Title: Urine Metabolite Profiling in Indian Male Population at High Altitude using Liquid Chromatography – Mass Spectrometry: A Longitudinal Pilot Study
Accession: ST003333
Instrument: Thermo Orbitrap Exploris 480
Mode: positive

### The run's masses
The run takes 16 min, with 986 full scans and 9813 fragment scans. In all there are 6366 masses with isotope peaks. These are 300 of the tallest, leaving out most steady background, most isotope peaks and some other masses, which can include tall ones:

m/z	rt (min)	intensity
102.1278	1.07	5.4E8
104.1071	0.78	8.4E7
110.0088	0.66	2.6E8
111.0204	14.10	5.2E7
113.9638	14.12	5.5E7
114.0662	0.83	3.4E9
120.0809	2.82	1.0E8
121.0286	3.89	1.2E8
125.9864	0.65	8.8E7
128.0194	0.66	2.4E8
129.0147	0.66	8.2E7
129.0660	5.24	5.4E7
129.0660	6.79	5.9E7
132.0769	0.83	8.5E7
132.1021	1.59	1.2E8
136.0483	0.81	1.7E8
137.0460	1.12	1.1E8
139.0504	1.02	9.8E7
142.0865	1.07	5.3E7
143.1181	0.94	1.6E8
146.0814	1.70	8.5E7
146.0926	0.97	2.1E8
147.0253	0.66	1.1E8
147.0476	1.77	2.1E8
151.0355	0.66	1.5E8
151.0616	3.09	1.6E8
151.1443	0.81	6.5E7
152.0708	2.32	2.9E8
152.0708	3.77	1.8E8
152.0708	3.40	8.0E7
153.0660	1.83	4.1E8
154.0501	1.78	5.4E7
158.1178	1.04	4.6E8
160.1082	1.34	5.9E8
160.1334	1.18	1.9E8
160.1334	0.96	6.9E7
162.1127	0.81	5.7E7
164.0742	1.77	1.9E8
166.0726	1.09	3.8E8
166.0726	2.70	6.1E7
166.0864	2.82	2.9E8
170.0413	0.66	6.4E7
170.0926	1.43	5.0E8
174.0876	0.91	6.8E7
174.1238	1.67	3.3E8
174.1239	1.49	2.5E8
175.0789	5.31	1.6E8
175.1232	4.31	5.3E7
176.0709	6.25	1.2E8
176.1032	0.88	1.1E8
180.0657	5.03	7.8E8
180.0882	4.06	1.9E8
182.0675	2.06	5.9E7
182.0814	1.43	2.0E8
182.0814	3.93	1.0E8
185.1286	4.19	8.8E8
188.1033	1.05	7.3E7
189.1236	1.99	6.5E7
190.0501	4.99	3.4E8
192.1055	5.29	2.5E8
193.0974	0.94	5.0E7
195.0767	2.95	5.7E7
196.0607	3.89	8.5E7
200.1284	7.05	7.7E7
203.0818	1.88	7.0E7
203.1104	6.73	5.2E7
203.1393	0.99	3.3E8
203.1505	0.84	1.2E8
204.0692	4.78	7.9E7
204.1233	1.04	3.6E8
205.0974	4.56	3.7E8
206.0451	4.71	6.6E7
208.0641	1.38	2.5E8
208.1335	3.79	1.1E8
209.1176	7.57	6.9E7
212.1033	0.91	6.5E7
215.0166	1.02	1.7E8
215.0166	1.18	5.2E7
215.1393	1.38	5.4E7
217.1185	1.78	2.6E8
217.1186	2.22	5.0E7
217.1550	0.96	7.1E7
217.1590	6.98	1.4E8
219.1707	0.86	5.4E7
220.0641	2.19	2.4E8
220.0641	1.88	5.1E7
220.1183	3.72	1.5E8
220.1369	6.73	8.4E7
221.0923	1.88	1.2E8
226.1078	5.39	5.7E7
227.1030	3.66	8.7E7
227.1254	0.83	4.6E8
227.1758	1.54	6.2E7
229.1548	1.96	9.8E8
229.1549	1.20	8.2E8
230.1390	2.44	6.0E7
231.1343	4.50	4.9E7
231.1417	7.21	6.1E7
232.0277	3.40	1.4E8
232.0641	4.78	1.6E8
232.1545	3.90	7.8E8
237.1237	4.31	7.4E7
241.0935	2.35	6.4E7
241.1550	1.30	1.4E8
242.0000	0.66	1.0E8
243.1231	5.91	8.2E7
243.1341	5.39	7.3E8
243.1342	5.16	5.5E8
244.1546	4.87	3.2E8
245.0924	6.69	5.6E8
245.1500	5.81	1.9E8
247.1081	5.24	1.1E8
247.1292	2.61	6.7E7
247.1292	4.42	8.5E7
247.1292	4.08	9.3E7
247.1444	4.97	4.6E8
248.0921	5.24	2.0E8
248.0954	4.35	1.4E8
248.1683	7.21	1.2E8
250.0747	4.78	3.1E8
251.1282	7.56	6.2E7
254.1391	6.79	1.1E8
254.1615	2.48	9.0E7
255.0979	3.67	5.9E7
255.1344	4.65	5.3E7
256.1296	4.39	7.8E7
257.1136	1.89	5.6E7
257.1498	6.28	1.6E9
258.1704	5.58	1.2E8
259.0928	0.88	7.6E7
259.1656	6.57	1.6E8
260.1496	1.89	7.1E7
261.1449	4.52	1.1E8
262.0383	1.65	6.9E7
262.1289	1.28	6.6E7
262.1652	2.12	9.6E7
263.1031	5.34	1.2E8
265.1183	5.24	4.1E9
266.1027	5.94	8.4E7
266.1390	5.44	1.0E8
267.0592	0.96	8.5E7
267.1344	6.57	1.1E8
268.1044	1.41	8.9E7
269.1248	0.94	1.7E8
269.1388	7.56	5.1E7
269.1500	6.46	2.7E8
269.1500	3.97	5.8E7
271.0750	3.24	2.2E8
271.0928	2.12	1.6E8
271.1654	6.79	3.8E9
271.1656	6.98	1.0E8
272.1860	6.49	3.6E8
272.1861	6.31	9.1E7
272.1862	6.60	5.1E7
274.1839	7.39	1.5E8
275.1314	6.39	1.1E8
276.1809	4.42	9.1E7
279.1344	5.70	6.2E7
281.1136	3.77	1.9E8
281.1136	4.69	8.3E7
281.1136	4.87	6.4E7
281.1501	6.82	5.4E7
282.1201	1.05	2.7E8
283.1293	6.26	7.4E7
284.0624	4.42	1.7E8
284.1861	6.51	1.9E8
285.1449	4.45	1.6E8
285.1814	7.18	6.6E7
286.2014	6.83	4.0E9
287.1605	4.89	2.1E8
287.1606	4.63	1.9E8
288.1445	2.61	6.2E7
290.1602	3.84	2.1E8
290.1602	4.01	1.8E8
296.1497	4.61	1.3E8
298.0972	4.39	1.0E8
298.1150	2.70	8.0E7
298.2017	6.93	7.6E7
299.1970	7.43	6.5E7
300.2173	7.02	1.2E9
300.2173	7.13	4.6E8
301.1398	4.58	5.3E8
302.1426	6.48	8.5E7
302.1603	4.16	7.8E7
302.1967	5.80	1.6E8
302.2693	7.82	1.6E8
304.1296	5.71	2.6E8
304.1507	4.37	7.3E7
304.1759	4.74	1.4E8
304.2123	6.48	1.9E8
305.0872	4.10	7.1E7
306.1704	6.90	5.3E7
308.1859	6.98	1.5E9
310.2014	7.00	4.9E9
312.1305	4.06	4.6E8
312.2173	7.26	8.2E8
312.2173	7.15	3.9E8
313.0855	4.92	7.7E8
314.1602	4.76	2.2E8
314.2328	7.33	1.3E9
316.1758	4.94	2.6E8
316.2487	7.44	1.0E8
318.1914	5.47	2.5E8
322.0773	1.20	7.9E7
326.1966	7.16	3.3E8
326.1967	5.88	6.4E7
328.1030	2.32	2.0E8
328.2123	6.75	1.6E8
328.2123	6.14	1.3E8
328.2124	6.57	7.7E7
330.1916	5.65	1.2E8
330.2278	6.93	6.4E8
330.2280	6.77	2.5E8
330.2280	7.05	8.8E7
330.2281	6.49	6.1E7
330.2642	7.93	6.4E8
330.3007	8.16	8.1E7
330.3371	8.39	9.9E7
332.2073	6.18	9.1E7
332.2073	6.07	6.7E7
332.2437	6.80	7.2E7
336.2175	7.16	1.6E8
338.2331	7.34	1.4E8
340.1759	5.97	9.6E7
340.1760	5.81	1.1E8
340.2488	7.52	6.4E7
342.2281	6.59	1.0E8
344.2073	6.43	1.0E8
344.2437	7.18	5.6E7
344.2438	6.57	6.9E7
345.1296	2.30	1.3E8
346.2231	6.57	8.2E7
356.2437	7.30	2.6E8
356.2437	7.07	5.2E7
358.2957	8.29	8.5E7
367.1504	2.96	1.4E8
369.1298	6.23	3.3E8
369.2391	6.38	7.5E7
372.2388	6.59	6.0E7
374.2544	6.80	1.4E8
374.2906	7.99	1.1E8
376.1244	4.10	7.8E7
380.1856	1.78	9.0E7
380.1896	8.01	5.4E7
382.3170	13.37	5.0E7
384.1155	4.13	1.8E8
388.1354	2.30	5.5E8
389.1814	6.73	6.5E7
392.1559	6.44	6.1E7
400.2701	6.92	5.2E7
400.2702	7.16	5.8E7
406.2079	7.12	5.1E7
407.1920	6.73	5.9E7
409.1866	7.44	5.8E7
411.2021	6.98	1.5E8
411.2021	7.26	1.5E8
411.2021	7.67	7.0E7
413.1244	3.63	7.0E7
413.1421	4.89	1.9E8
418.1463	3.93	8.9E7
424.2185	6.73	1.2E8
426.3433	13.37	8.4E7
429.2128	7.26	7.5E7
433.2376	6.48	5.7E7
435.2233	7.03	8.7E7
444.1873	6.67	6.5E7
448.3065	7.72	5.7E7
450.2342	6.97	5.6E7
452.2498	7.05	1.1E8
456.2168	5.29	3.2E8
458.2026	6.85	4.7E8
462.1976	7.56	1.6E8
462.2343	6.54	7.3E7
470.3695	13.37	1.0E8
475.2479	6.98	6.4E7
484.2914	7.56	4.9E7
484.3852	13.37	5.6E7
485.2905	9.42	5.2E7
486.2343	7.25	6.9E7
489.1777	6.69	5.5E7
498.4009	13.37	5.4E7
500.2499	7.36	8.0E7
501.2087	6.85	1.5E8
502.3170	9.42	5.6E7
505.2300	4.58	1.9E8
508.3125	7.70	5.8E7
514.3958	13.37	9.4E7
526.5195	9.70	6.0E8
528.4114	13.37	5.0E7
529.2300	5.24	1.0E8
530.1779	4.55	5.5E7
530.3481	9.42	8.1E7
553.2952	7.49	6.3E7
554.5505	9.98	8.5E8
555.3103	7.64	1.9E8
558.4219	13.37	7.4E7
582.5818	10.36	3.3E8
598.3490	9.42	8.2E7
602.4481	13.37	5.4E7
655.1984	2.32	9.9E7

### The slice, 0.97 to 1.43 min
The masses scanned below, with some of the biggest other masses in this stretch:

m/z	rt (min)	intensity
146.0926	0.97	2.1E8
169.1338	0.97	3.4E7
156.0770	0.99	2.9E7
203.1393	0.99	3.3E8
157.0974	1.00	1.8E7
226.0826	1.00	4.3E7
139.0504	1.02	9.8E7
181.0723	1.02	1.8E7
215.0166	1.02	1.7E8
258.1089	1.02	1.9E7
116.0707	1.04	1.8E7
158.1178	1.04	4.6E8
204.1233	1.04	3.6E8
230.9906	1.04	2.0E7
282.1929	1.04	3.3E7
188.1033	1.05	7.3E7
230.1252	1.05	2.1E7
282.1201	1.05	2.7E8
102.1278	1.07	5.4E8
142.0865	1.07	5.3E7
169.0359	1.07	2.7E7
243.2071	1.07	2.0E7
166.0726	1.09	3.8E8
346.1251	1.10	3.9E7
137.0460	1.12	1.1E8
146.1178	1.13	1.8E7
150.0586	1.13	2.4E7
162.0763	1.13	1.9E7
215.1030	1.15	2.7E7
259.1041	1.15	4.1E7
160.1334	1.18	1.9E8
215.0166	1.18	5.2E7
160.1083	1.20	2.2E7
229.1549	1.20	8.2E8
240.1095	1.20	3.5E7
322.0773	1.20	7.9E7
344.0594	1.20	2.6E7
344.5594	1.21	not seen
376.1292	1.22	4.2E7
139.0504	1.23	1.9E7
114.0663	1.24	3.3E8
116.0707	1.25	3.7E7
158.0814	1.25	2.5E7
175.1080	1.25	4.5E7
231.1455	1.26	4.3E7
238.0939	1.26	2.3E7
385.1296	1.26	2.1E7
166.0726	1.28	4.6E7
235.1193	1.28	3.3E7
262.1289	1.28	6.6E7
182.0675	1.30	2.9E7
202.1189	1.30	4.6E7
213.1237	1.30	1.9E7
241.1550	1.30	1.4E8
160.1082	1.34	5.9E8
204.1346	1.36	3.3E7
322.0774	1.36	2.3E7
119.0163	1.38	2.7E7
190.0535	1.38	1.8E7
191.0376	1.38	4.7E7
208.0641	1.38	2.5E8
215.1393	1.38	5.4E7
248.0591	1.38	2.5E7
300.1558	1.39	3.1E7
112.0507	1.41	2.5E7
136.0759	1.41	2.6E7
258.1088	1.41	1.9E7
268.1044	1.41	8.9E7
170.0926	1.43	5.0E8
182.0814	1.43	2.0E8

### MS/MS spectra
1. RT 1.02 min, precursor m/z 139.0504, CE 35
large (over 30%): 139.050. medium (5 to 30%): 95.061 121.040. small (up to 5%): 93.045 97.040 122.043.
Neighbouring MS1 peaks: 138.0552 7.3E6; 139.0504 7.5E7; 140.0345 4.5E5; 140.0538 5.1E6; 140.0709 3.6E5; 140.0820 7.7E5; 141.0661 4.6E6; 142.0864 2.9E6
Level 2: Urocanic acid | C6H6N2O2 | [M+H]+ | O=C(O)C=Cc1c[nH]cn1.
Assigned peaks: m/z 139.050 precursor | m/z 121.040 C6H5N2O+ (H2O lost) | m/z 97.040 C4H5N2O+ (C2H2O lost) | m/z 95.061 C5H7N2+ (CO2 lost) | m/z 93.045 C5H5N2+ (CH2O2 lost)

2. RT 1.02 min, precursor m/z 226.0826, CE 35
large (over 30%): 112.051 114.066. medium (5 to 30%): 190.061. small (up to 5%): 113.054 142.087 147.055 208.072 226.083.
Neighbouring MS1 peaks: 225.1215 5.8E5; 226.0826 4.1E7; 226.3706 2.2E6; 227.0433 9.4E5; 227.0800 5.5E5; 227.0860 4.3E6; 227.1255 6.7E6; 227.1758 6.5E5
Likely formula C9H11N3O4 ([M+H]+, ion C9H12N3O4+).
Assigned peaks: m/z 226.083 precursor | m/z 208.072 C9H10N3O3+ (H2O lost) | m/z 190.061 C9H8N3O2+ (2 H2O lost) | m/z 114.066 C4H8N3O+ | m/z 112.051 C4H6N3O+
Ranked candidates for C9H11N3O4 [M+H]+: Ancitabine, N=c1ccn2c(n1)OC1C(O)C(CO)OC12 0.27 | 3'-deoxy-3',4'-didehydro-cytidine, Nc1ccn(C2OC(CO)=CC2O)c(=O)n1 0.14 | N=c1ccn2c(n1)OCC1C(O)C(O)OC12 0.11 | none of these 0.48

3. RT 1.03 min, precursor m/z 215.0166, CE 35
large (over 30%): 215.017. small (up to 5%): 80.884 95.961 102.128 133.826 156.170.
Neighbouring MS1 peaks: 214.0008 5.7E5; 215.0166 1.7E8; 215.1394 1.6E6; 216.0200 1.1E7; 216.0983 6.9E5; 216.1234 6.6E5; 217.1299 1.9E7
Best ion formula, uncertain: C6H8NaO7+. A better scan would help confirm this.

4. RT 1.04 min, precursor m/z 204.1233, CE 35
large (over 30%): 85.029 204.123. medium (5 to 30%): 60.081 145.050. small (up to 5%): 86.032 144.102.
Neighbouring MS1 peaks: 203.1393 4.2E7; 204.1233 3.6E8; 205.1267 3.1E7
Level 2: Acetylcarnitine | C9H18NO4 | [M]+ | CC(=O)OC(CC(=O)O)C[N+](C)(C)C Shorthand CAR 2:0.
Assigned peaks: m/z 204.123 precursor | m/z 145.050 C6H9O4+ (C3H9N lost) | m/z 144.102 C7H14NO2+ (C2H4O2 lost) | m/z 85.029 C4H5O2+ acylcarnitine marker | m/z 60.081 C3H10N+ protonated trimethylamine

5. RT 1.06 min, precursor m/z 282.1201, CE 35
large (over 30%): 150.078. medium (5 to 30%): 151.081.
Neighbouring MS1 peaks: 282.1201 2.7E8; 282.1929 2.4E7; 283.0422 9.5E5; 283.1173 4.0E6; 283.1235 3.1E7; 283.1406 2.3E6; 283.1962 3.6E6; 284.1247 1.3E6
Ion formula C11H16N5O4+; adduct and structure open.
Assigned peaks: m/z 150.078 C6H8N5+

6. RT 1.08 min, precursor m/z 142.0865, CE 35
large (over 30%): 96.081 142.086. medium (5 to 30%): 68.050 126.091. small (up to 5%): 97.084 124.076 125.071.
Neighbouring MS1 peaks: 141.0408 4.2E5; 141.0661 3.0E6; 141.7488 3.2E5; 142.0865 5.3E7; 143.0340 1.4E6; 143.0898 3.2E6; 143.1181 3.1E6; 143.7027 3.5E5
Ion formula C7H12NO2+; adduct and structure open.
Assigned peaks: m/z 142.086 precursor | m/z 96.081 C6H10N+ (CH2O2 lost) | m/z 68.050 C4H6N+ (C3H6O2 lost)

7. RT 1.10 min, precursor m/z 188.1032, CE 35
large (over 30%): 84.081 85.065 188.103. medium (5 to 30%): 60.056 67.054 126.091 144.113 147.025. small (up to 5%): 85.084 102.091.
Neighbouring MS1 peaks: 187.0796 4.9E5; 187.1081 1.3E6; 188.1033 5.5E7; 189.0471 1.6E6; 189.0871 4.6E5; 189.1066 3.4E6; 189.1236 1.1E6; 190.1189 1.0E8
Likely formula C7H13N3O3 ([M+H]+, ion C7H14N3O3+).
Assigned peaks: m/z 188.103 precursor | m/z 144.113 C6H14N3O+ (CO2 lost) | m/z 102.091 C5H12NO+ (C2H2N2O2 lost) | m/z 85.065 C5H9O+ | m/z 84.081 C5H10N+ | m/z 67.054 C5H7+
Ranked candidates for C7H13N3O3 [M+H]+: 6-(diaminomethylideneamino)-2-oxohexanoic acid, NC(N)=NCCCCC(=O)C(=O)O 0.37 | 5-guanidino-3-methyl-2-oxopentanoic acid, CC(CCNC(=N)N)C(=O)C(=O)O 0.10 | none of these 0.53

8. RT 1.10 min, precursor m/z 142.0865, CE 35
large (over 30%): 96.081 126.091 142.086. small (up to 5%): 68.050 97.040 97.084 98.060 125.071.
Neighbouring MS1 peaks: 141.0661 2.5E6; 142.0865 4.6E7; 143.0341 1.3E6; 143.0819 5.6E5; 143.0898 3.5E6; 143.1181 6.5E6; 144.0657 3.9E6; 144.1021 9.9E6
Ion formula C7H12NO2+; adduct and structure open.

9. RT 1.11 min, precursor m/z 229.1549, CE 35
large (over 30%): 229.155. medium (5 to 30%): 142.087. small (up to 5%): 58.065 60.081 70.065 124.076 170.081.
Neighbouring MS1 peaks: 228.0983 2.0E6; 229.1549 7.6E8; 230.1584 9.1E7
[M]+ of C11H21N2O3, probably Tmap, CC(C(=O)N1CCCC1C(=O)[O-])[N+](C)(C)C.
Assigned peaks: m/z 229.155 precursor | m/z 170.081 C8H12NO3+ (C3H9N lost) | m/z 142.087 C7H12NO2+ (C4H9NO lost) | m/z 124.076 C7H10NO+ | m/z 70.065 C4H8N+ pyrrolinium (proline/pyrrolidine immonium) | m/z 60.081 C3H10N+ protonated trimethylamine | m/z 58.065 C3H8N+
Ranked candidates for C11H20N2O3 [M]+: Tmap, CC(C(=O)N1CCCC1C(=O)[O-])[N+](C)(C)C 0.70 | none of these 0.30

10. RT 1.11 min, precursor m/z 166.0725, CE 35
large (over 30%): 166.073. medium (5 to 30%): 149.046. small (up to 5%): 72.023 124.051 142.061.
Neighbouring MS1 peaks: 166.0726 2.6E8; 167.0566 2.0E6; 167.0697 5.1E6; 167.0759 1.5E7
Likely formula C6H7N5O ([M+H]+, ion C6H8N5O+).
Assigned peaks: m/z 166.073 precursor | m/z 149.046 C6H5N4O+ (NH3 lost) | m/z 124.051 C5H6N3O+ (CH2N2 lost)
Ranked candidates for C6H7N5O [M+H]+: 7-MeG, Cn1cnc2nc(N)nc(O)c21 0.30 | 1-Methylguanine, Cn1c(N)nc2nc[nH]c2c1=O 0.03 | none of these 0.67

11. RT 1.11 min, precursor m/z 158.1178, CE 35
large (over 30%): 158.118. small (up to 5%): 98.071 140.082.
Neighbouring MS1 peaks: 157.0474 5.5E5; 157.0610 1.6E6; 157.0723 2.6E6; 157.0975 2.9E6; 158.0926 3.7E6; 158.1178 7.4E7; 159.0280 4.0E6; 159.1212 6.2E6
Best ion formula, uncertain: C8H16NO2+. A better scan would help confirm this.

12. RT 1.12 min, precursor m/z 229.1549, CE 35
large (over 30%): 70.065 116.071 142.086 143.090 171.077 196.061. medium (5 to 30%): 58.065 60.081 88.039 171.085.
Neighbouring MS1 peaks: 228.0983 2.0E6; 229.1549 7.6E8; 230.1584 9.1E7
[M]+ of C11H21N2O3; best candidate, uncertain: Tmap, CC(C(=O)N1CCCC1C(=O)[O-])[N+](C)(C)C. A better scan would help confirm this.
Assigned peaks: m/z 171.077 C7H11N2O3+ (C4H10 lost) | m/z 142.086 C7H12NO2+ (C4H9NO lost) | m/z 116.071 C5H10NO2+ | m/z 88.039 C3H6NO2+ | m/z 70.065 C4H8N+ | m/z 60.081 C3H10N+ | m/z 58.065 C3H8N+
Ranked candidates for C11H20N2O3 [M]+: Tmap, CC(C(=O)N1CCCC1C(=O)[O-])[N+](C)(C)C 0.65 | none of these 0.35

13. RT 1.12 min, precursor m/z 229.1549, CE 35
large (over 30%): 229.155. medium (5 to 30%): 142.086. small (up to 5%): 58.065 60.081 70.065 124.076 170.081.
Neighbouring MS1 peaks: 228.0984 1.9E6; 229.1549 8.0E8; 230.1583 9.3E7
[M]+ of C11H21N2O3, probably Tmap, CC(C(=O)N1CCCC1C(=O)[O-])[N+](C)(C)C. Class: Carboxylic acids and derivatives.
Assigned peaks: m/z 229.155 precursor | m/z 170.081 C8H12NO3+ (C3H9N lost) | m/z 142.086 C7H12NO2+ (C4H9NO lost) | m/z 124.076 C7H10NO+ | m/z 70.065 C4H8N+ pyrrolinium (proline/pyrrolidine immonium) | m/z 60.081 C3H10N+ protonated trimethylamine | m/z 58.065 C3H8N+
Ranked candidates for C11H20N2O3 [M]+: Tmap, CC(C(=O)N1CCCC1C(=O)[O-])[N+](C)(C)C 0.71 | none of these 0.29

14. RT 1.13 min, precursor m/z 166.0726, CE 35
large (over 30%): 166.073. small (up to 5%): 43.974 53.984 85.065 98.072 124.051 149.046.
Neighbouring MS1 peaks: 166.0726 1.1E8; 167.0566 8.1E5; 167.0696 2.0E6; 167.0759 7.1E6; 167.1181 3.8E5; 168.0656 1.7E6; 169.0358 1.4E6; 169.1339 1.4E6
[M+H]+ of C6H7N5O; best candidate, uncertain: 9-Methylguanine, Cn1cnc2c(O)nc(N)nc21.
Assigned peaks: m/z 166.073 precursor | m/z 149.046 C6H5N4O+ (NH3 lost) | m/z 124.051 C5H6N3O+ (CH2N2 lost) | m/z 98.072 C4H8N3+ (C2N2O lost)
Ranked candidates for C6H7N5O [M+H]+: 9-Methylguanine, Cn1cnc2c(O)nc(N)nc21 0.52 | 7-MeG, Cn1cnc2nc(N)nc(O)c21 0.17 | none of these 0.31

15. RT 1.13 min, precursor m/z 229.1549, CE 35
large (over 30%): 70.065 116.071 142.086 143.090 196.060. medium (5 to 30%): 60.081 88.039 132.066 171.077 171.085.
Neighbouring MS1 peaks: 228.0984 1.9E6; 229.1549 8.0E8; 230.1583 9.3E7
Ion formula C11H21N2O3+; adduct and structure open. A better scan would help confirm this.
Assigned peaks: m/z 171.077 C7H11N2O3+ (C4H10 lost) | m/z 142.086 C7H12NO2+ (C4H9NO lost) | m/z 132.066 C5H10NO3+ (C6H11N lost) | m/z 116.071 C5H10NO2+ | m/z 88.039 C3H6NO2+ | m/z 70.065 C4H8N+ | m/z 60.081 C3H10N+

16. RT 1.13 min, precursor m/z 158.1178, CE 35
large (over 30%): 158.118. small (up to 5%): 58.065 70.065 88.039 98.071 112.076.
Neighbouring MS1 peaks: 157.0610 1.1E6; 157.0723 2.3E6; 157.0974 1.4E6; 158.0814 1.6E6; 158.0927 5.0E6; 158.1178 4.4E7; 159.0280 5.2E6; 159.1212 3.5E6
Likely formula C8H15NO2 ([M+H]+, ion C8H16NO2+).

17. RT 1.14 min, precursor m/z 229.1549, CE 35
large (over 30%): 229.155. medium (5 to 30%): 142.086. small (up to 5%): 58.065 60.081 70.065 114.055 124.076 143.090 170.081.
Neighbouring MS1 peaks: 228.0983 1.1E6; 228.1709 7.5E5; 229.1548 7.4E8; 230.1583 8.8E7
[M]+ of C11H21N2O3, probably Tmap, CC(C(=O)N1CCCC1C(=O)[O-])[N+](C)(C)C.
Assigned peaks: m/z 229.155 precursor | m/z 170.081 C8H12NO3+ (C3H9N lost) | m/z 142.086 C7H12NO2+ (C4H9NO lost) | m/z 124.076 C7H10NO+ | m/z 114.055 C5H8NO2+ | m/z 70.065 C4H8N+ pyrrolinium (proline/pyrrolidine immonium) | m/z 60.081 C3H10N+ protonated trimethylamine | m/z 58.065 C3H8N+
Ranked candidates for C11H20N2O3 [M]+: Tmap, CC(C(=O)N1CCCC1C(=O)[O-])[N+](C)(C)C 0.71 | none of these 0.29

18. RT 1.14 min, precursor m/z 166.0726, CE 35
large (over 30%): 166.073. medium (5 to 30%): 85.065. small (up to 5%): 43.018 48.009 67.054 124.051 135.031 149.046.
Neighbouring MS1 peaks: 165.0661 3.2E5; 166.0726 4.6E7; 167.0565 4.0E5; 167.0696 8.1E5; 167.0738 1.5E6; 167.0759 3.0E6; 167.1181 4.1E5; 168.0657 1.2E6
Likely formula C6H7N5O ([M+H]+, ion C6H8N5O+).

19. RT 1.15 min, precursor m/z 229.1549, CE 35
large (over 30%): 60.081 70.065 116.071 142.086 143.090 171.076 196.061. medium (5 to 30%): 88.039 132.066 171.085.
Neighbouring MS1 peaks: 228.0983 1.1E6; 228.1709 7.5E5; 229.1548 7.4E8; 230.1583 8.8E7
Ion formula C11H21N2O3+; adduct and structure open. Class: Carboxylic acids and derivatives. A better scan would help confirm this.
Assigned peaks: m/z 171.076 C7H11N2O3+ (C4H10 lost) | m/z 142.086 C7H12NO2+ (C4H9NO lost) | m/z 132.066 C5H10NO3+ (C6H11N lost) | m/z 116.071 C5H10NO2+ | m/z 88.039 C3H6NO2+ | m/z 70.065 C4H8N+ | m/z 60.081 C3H10N+

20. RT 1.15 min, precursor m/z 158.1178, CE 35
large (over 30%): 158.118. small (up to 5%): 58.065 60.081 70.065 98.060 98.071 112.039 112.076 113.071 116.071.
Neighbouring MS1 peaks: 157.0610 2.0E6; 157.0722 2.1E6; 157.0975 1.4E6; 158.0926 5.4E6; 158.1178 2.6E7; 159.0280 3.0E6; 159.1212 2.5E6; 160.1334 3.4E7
Best ion formula, uncertain: C8H16NO2+.

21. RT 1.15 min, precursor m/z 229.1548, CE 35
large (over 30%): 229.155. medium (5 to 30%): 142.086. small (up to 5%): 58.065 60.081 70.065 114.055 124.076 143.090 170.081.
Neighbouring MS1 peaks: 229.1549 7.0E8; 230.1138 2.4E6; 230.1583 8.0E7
[M]+ of C11H21N2O3, probably Tmap, CC(C(=O)N1CCCC1C(=O)[O-])[N+](C)(C)C.
Assigned peaks: m/z 229.155 precursor | m/z 170.081 C8H12NO3+ (C3H9N lost) | m/z 142.086 C7H12NO2+ (C4H9NO lost) | m/z 124.076 C7H10NO+ | m/z 114.055 C5H8NO2+ | m/z 70.065 C4H8N+ pyrrolinium (proline/pyrrolidine immonium) | m/z 60.081 C3H10N+ protonated trimethylamine | m/z 58.065 C3H8N+
Ranked candidates for C11H20N2O3 [M]+: Tmap, CC(C(=O)N1CCCC1C(=O)[O-])[N+](C)(C)C 0.71 | none of these 0.29

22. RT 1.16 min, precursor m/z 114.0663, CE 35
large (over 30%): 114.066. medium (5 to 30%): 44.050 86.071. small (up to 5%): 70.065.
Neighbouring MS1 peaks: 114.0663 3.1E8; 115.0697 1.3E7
Likely formula C4H7N3O ([M+H]+, ion C4H8N3O+).
Assigned peaks: m/z 114.066 precursor | m/z 86.071 C3H8N3+ (CO lost) | m/z 44.050 C2H6N+ (C2H2N2O lost)
Ranked candidates for C4H7N3O [M+H]+: Creatinine, CN1CC(=O)NC1=N 0.31 | none of these 0.69

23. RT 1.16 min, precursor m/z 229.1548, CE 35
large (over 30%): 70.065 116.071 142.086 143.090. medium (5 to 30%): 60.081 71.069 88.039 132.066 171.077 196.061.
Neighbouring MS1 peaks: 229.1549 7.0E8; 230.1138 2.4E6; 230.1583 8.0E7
Ion formula C11H21N2O3+; adduct and structure open. A better scan would help confirm this.
Assigned peaks: m/z 171.077 C7H11N2O3+ (C4H10 lost) | m/z 142.086 C7H12NO2+ (C4H9NO lost) | m/z 132.066 C5H10NO3+ (C6H11N lost) | m/z 116.071 C5H10NO2+ | m/z 88.039 C3H6NO2+ | m/z 70.065 C4H8N+ | m/z 60.081 C3H10N+

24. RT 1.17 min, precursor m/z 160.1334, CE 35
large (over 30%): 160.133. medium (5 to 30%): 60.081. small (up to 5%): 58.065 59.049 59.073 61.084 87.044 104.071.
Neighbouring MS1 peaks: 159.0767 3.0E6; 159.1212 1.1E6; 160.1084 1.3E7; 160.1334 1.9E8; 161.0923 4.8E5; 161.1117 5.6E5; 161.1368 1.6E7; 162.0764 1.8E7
Ion formula C8H18NO2+; adduct and structure open.
Assigned peaks: m/z 160.133 precursor | m/z 104.071 C4H10NO2+ (C4H8 lost) | m/z 87.044 C4H7O2+ (C4H11N lost) | m/z 60.081 C3H10N+ | m/z 59.049 C3H7O+ | m/z 58.065 C3H8N+

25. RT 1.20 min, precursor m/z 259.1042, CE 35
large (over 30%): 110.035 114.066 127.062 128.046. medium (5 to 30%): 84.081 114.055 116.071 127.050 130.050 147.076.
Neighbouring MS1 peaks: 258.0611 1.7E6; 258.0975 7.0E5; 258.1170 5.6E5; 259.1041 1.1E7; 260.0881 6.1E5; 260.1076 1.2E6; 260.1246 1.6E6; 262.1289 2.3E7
Tentative: Acadesine (C9H14N4O5, [M+H]+), N=C(O)c1ncn(C2OC(CO)C(O)C2O)c1N, or a close isomer.
Assigned peaks: m/z 128.046 C4H6N3O2+ | m/z 127.062 C4H7N4O+ | m/z 110.035 C4H4N3O+

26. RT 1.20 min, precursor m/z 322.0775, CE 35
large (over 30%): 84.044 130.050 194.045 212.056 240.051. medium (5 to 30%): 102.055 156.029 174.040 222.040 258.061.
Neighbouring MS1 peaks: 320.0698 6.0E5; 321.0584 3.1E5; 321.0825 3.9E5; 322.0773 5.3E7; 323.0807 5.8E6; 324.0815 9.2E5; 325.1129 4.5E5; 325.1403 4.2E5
Likely formula C11H15NO10 ([M+H]+, ion C11H16NO10+). Class: Carboxylic acids and derivatives.
Assigned peaks: m/z 258.061 C10H12NO7+ (CH2O2 + H2O lost) | m/z 240.051 C10H10NO6+ | m/z 222.040 C10H8NO5+ | m/z 212.056 C9H10NO5+ | m/z 194.045 C9H8NO4+ | m/z 174.040 C6H8NO5+ | m/z 156.029 C6H6NO4+ | m/z 130.050 C5H8NO3+ | m/z 102.055 C4H8NO2+ | m/z 84.044 C4H6NO+

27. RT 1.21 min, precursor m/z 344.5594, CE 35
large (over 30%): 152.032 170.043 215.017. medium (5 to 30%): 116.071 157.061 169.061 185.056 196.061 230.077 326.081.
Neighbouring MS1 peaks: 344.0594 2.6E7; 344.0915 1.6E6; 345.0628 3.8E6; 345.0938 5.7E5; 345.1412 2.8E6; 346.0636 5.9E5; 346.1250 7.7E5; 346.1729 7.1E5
Fragments with one fitting formula: 116.071 C5H10NO2+.

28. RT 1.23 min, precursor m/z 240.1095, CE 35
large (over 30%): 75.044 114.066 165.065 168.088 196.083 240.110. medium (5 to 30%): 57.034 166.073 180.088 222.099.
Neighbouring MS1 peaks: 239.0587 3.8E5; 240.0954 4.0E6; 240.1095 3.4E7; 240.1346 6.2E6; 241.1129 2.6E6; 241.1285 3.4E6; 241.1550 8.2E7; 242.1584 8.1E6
Likely formula C9H13N5O3 ([M+H]+, ion C9H14N5O3+).
Assigned peaks: m/z 240.110 precursor | m/z 222.099 C9H12N5O2+ (H2O lost) | m/z 196.083 C7H10N5O2+ (C2H4O lost) | m/z 180.088 C7H10N5O+ (C2H4O2 lost) | m/z 168.088 C6H10N5O+ (C3H4O2 lost) | m/z 166.073 C6H8N5O+ (C3H6O2 lost) | m/z 165.065 C6H7N5O+• | m/z 114.066 C4H8N3O+ | m/z 75.044 C3H7O2+ | m/z 57.034 C3H5O+
Ranked candidates for C9H13N5O3 [M+H]+: Dihydrobiopterin, CC(O)C(O)C1=Nc2c([nH]c(N)nc2=O)NC1 0.21 | none of these 0.79

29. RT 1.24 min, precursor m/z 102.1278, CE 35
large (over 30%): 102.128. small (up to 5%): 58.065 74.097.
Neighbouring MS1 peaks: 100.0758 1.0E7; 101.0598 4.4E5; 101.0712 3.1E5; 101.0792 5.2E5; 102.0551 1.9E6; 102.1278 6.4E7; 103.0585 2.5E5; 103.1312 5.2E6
Likely formula C6H15N ([M+H]+, ion C6H16N+). Class: Organonitrogen compounds.
Assigned peaks: m/z 102.128 precursor | m/z 74.097 C4H12N+ (C2H4 lost) | m/z 58.065 C3H8N+ (C3H8 lost)
Ranked candidates for C6H15N [M+H]+: Triethylamine, CCN(CC)CC 0.45 | none of these 0.55

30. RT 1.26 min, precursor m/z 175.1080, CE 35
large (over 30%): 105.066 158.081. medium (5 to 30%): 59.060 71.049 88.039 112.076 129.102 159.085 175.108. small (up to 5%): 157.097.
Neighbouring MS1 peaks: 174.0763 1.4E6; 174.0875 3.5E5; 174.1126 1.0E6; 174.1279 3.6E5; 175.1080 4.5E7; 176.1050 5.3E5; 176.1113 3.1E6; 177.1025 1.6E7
Likely formula C7H14N2O3 ([M+H]+, ion C7H15N2O3+).
Assigned peaks: m/z 175.108 precursor | m/z 158.081 C7H12NO3+ (NH3 lost) | m/z 129.102 C6H13N2O+ (CH2O2 lost) | m/z 112.076 C6H10NO+ (CH5NO2 lost) | m/z 105.066 C3H9N2O2+ (C4H6O lost) | m/z 88.039 C3H6NO2+ (C4H9NO lost) | m/z 71.049 C4H7O+ | m/z 59.060 C2H7N2+
Ranked candidates for C7H14N2O3 [M+H]+: 2-amino-3-(butanoylamino)propanoic acid, CCCC(=O)NCC(N)C(=O)O 0.21 | CCCC(=O)NC(CN)C(=O)O (in silico) 0.07 | none of these 0.72

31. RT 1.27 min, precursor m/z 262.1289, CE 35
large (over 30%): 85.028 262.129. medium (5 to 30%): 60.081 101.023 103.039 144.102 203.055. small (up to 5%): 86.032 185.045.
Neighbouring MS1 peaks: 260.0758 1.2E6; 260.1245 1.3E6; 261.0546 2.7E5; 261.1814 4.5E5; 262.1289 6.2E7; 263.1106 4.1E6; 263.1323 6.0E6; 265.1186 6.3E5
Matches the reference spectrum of CAR 4:1;O2: C11H19NO6, ion [M+H]+. Only the carbons, unsaturation and extra oxygens of the chain are known.
Assigned peaks: m/z 262.129 precursor | m/z 203.055 C8H11O6+ (C3H9N lost) | m/z 185.045 C8H9O5+ | m/z 144.102 C7H14NO2+ | m/z 103.039 C4H7O3+ | m/z 101.023 C4H5O3+ | m/z 85.028 C4H5O2+ | m/z 60.081 C3H10N+

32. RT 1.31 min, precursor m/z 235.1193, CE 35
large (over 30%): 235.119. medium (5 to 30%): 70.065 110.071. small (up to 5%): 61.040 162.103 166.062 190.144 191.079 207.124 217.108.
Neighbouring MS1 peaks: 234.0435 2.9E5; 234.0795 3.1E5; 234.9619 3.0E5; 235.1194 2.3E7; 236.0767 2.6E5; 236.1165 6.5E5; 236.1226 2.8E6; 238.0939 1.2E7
Likely formula C11H14N4O2 ([M+H]+, ion C11H15N4O2+). Class: Carboxylic acids and derivatives.
Assigned peaks: m/z 235.119 precursor | m/z 217.108 C11H13N4O+ (H2O lost) | m/z 207.124 C10H15N4O+ (CO lost) | m/z 166.062 C7H8N3O2+ (C4H7N lost) | m/z 162.103 C9H12N3+ (C2H3NO2 lost) | m/z 110.071 C5H8N3+ | m/z 70.065 C4H8N+
Ranked candidates for C11H14N4O2 [M+H]+: Cyclo(his-pro), O=C1C(Cc2cnc[nH]2)N=C(O)C2CCCN12 0.33 | none of these 0.67

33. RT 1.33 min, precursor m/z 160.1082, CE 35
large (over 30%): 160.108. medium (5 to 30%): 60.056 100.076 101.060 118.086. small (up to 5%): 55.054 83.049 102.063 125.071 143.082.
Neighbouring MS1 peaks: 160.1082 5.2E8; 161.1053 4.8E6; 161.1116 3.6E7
Likely formula C6H13N3O2 ([M+H]+, ion C6H14N3O2+).
Assigned peaks: m/z 160.108 precursor | m/z 143.082 C6H11N2O2+ (NH3 lost) | m/z 125.071 C6H9N2O+ (H2O + NH3 lost) | m/z 118.086 C5H12NO2+ (CH2N2 lost) | m/z 101.060 C5H9O2+ (CH5N3 lost) | m/z 100.076 C5H10NO+ (CH4N2O lost) | m/z 55.054 C4H7+
Ranked candidates for C6H13N3O2 [M+H]+: delta-guanidinovaleric acid, N=C(N)NCCCCC(=O)O 0.21 | none of these 0.79

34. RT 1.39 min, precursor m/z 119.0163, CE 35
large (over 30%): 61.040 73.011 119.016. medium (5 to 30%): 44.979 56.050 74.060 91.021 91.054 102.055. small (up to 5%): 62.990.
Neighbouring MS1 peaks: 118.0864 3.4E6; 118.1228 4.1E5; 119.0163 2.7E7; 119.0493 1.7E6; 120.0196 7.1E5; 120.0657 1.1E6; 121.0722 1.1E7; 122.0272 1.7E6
Ion formula C4H7O2S+; adduct and structure open. Possibly formed in the source.

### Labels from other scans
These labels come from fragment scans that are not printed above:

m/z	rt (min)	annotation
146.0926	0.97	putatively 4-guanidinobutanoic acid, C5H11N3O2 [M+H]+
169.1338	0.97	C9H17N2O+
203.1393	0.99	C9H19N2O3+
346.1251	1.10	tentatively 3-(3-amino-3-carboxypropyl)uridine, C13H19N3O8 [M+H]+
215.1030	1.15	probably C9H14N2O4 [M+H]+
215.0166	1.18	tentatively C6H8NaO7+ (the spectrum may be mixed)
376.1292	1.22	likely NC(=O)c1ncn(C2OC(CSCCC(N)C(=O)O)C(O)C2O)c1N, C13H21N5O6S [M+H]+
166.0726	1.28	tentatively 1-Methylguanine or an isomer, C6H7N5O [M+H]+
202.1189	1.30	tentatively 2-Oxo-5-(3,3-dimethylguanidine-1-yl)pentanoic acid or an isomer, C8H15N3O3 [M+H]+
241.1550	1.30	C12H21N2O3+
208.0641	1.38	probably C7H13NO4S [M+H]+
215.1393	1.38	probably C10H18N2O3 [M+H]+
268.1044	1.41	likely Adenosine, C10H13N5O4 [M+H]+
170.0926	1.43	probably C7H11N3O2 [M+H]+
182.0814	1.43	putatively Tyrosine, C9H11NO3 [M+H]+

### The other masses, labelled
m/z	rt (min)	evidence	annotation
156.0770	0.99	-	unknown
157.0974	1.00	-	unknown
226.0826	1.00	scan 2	probably C9H11N3O4 [M+H]+
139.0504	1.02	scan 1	putatively Urocanic acid, C6H6N2O2 [M+H]+
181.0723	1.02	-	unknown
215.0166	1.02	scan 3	tentatively C6H8NaO7+
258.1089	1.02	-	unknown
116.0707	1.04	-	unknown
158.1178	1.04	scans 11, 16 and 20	probably C8H15NO2 [M+H]+
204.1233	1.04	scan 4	putatively Acetylcarnitine, C9H18NO4 [M]+
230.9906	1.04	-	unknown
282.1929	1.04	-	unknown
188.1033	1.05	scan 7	probably C7H13N3O3 [M+H]+
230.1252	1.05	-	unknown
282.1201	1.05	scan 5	C11H16N5O4+
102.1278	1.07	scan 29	probably C6H15N [M+H]+
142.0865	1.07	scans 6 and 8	C7H12NO2+
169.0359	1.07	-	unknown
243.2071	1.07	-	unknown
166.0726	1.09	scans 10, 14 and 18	tentatively 9-Methylguanine, C6H7N5O [M+H]+
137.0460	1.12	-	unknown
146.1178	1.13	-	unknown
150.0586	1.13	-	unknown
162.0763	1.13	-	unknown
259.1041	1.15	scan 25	tentatively Acadesine or an isomer, C9H14N4O5 [M+H]+
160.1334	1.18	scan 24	C8H18NO2+
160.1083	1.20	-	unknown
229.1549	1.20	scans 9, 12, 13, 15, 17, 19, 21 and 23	likely Tmap, C11H21N2O3 [M]+
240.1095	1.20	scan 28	probably C9H13N5O3 [M+H]+
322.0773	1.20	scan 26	probably C11H15NO10 [M+H]+
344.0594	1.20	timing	probably [M+Na]+ of the molecule that gives 322.0773 (C11H15NO10)
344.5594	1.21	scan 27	unknown
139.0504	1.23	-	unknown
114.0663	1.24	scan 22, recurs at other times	probably C4H7N3O [M+H]+ (perhaps background, or a peak's tail)
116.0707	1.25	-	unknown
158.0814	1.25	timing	probably [M+H-NH3]+ of the molecule that gives 175.1080 (C7H14N2O3)
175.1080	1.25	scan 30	probably C7H14N2O3 [M+H]+
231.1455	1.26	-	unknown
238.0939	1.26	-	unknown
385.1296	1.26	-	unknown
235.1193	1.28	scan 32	probably C11H14N4O2 [M+H]+
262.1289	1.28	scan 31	putatively CAR 4:1;O2, C11H19NO6 [M+H]+
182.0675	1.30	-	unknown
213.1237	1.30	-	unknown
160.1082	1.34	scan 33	probably C6H13N3O2 [M+H]+
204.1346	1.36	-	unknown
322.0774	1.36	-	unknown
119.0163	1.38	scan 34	probably C4H7O2S+
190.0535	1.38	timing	probably [M+H-H2O]+ of the molecule that gives 208.0641 (C7H13NO4S)
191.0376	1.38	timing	probably [M+H-NH3]+ of the molecule that gives 208.0641 (C7H13NO4S)
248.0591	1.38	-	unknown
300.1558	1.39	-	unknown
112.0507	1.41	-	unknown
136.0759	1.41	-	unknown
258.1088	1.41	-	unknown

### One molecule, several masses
- At 1.20 min, 2 masses probably come from one molecule, C11H15NO10: 322.0773 [M+H]+ and 344.0594 [M+Na]+.
- At 1.25 min, 2 masses probably come from one molecule, C7H14N2O3: 175.1080 [M+H]+ and 158.0814 [M+H-NH3]+.
- At 1.38 min, 3 masses probably come from one molecule, C7H13NO4S: 208.0641 [M+H]+, 190.0535 [M+H-H2O]+ and 191.0376 [M+H-NH3]+.